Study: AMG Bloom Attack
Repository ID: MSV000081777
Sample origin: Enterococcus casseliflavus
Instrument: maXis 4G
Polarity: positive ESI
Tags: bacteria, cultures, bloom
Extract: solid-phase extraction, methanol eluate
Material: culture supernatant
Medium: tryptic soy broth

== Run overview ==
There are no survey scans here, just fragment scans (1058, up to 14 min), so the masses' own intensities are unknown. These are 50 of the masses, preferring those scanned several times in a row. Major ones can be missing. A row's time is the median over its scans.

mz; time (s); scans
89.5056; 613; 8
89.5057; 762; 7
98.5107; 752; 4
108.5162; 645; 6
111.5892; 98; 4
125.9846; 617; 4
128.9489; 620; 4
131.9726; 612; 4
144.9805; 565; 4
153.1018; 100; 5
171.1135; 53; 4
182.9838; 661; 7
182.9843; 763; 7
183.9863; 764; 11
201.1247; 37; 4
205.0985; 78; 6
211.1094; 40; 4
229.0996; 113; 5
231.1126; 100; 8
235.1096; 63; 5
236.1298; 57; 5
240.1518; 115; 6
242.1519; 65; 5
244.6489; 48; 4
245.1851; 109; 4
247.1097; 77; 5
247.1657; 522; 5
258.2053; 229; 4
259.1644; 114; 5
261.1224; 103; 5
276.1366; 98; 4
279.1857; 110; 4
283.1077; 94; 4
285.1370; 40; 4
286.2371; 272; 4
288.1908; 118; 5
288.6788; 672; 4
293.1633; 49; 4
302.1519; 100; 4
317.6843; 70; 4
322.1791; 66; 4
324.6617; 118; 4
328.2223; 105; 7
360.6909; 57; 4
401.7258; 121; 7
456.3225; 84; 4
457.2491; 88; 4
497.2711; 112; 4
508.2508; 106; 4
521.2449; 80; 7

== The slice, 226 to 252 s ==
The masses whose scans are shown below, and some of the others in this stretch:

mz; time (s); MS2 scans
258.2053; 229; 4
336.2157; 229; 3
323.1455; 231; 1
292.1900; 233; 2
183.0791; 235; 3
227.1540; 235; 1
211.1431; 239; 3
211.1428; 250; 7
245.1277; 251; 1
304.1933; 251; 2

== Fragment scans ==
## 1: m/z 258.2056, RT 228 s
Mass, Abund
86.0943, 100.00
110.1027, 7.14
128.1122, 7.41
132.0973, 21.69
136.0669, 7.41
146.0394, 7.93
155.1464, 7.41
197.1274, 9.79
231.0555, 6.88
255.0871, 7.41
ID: Composition C14H28NO3+; not identified further. Much of the strong signal is not assigned to this ion.

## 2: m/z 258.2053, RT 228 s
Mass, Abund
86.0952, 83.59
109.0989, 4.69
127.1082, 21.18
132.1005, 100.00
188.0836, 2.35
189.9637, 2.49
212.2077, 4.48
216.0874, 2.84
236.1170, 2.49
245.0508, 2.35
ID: Likely formula C14H27NO3 ([M+H]+, ion C14H28NO3+). Estimated probability 0.81. Likely class: Carboxylic acids and derivatives. A better scan would help confirm this.
Structure candidates for C14H27NO3 [M+H]+, most likely first: Leu-C8:0, CCCCCCCC(=O)NC(CC(C)C)C(=O)O: 0.12 | 2-(3,5-dimethylhexanoylamino)hexanoic acid, CCCCC(NC(=O)CC(C)CC(C)C)C(=O)O: 0.04 | other: 0.84

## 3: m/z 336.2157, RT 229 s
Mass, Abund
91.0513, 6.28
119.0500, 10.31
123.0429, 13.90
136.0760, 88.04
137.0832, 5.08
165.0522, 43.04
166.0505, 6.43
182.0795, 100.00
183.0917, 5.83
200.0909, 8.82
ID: Assigned ions: 182.0795 C9H12NO3+, 136.0760 C8H10NO+, 123.0429 C7H7O2+. Likely C10:0 N-Acyl Tyrosine, CCCCCCCCCC(=O)NC(Cc1ccc(O)cc1)C(=O)O (C19H29NO4, [M+H]+). Estimated probability 0.73. Likely class: Carboxylic acids and derivatives.
Structure candidates for C19H29NO4 [M+H]+, most likely first: C10:0 N-Acyl Tyrosine, CCCCCCCCCC(=O)NC(Cc1ccc(O)cc1)C(=O)O: 0.73 | other: 0.27

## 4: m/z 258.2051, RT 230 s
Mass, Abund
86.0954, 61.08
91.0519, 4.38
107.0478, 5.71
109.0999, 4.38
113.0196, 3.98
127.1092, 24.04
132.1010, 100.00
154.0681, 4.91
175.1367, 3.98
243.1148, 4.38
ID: [M+H]+ of C14H27NO3; a weak lead is Leu-C8:0, CCCCCCCC(=O)NC(CC(C)C)C(=O)O or something close to it. Estimated probability 0.54. Likely class: Carboxylic acids and derivatives. A better scan would help confirm this.
Structure candidates for C14H27NO3 [M+H]+, most likely first: Leu-C8:0, CCCCCCCC(=O)NC(CC(C)C)C(=O)O: 0.28 | other: 0.72

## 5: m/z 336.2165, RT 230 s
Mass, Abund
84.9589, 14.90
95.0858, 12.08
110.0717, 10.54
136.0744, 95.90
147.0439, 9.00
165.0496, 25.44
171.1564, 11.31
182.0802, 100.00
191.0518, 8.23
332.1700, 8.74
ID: Peaks explained: 182.0802 C9H12NO3+, 147.0439 C9H7O2+, 136.0744 C8H10NO+, 95.0858 C7H11+. Likely C10:0 N-Acyl Tyrosine, CCCCCCCCCC(=O)NC(Cc1ccc(O)cc1)C(=O)O or a close isomer (C19H29NO4, [M+H]+). Estimated probability 0.75. Likely class: Carboxylic acids and derivatives.
Structure candidates for C19H29NO4 [M+H]+, most likely first: C10:0 N-Acyl Tyrosine, CCCCCCCCCC(=O)NC(Cc1ccc(O)cc1)C(=O)O: 0.43 | other: 0.57

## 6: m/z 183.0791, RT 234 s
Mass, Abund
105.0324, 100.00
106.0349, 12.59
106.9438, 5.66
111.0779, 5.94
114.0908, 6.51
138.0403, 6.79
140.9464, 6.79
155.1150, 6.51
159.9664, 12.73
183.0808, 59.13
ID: Tentatively Benzophenone, O=C(c1ccccc1)c1ccccc1 (C13H10O, [M+H]+). A better scan would help confirm this. Estimated probability 0.53.
Structure candidates for C13H10O [M+H]+, most likely first: Benzophenone, O=C(c1ccccc1)c1ccccc1: 0.53 | other: 0.47

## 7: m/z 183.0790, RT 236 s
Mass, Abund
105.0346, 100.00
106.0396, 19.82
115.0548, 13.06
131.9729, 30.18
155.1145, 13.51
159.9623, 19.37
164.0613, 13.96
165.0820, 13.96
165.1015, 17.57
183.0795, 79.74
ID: Composition C13H11O+; not identified further. A better scan would help confirm this.

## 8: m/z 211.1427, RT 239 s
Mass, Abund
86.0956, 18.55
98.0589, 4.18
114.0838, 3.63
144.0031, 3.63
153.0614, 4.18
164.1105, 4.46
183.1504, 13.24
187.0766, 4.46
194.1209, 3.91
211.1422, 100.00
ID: Composition C11H19N2O2+; not identified further.

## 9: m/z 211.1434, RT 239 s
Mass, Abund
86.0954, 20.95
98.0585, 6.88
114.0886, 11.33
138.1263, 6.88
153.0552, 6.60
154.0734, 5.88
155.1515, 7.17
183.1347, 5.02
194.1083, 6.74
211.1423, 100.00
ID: Assigned product ions: 98.0585 C5H8NO+, 86.0954 C5H12N+. [M+H]+ of C11H18N2O2; a weak lead is Cyclo(proline-leucine), CC(C)CC1NC(=O)C2CCCN2C1=O or something close to it.

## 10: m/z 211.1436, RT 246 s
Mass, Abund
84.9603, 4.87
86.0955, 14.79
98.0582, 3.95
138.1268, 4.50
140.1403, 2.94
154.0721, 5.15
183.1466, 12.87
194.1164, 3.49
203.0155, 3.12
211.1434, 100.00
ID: Assigned ions: 194.1164 C11H16NO2+, 138.1268 C9H16N+, 86.0955 C5H12N+. [M+H]+ of C11H18N2O2; a weak lead is Cyclo(proline-leucine), CC(C)CC1NC(=O)C2CCCN2C1=O or something close to it.

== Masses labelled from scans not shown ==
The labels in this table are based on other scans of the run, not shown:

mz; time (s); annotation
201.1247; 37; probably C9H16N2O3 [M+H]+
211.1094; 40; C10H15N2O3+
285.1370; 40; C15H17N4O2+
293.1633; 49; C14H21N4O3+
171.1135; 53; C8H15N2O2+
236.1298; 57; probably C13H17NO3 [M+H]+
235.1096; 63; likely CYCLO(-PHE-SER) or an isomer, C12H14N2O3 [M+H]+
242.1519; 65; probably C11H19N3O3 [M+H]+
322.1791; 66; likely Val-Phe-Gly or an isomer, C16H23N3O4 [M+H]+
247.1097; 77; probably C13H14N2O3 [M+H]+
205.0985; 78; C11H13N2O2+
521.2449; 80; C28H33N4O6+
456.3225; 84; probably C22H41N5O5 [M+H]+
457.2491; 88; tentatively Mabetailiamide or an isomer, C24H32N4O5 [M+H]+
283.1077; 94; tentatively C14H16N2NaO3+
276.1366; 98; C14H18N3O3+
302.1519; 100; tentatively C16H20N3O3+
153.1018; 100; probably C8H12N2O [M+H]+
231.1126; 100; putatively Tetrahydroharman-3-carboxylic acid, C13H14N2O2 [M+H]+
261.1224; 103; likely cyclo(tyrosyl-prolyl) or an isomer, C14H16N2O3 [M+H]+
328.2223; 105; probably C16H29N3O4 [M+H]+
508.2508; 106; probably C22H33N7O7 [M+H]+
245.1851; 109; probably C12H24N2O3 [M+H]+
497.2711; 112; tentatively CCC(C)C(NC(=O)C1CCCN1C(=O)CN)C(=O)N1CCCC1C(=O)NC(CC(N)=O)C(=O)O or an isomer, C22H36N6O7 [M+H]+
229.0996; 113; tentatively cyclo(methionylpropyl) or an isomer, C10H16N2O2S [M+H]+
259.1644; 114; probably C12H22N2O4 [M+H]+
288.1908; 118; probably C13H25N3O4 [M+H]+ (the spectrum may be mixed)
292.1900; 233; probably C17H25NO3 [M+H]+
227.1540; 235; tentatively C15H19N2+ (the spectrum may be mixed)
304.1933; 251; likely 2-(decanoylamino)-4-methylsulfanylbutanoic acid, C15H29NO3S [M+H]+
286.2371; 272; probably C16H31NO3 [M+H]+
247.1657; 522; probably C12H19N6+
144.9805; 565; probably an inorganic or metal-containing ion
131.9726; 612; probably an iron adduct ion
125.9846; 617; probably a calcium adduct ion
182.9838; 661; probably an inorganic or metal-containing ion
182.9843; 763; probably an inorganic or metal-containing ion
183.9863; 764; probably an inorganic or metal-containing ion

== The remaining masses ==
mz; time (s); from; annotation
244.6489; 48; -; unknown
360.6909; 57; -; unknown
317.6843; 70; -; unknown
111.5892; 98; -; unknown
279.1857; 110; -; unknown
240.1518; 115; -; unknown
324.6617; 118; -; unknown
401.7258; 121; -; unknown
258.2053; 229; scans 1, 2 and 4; tentatively Leu-C8:0 or an isomer, C14H27NO3 [M+H]+
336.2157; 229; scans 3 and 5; likely C10:0 N-Acyl Tyrosine, C19H29NO4 [M+H]+
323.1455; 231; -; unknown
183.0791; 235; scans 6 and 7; tentatively Benzophenone, C13H10O [M+H]+, usually a lab contaminant
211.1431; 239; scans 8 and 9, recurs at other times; tentatively Cyclo(proline-leucine) or an isomer, C11H18N2O2 [M+H]+ (perhaps background, or a peak's tail)
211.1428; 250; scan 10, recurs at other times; tentatively Cyclo(proline-leucine) or an isomer, C11H18N2O2 [M+H]+ (perhaps background, or a peak's tail)
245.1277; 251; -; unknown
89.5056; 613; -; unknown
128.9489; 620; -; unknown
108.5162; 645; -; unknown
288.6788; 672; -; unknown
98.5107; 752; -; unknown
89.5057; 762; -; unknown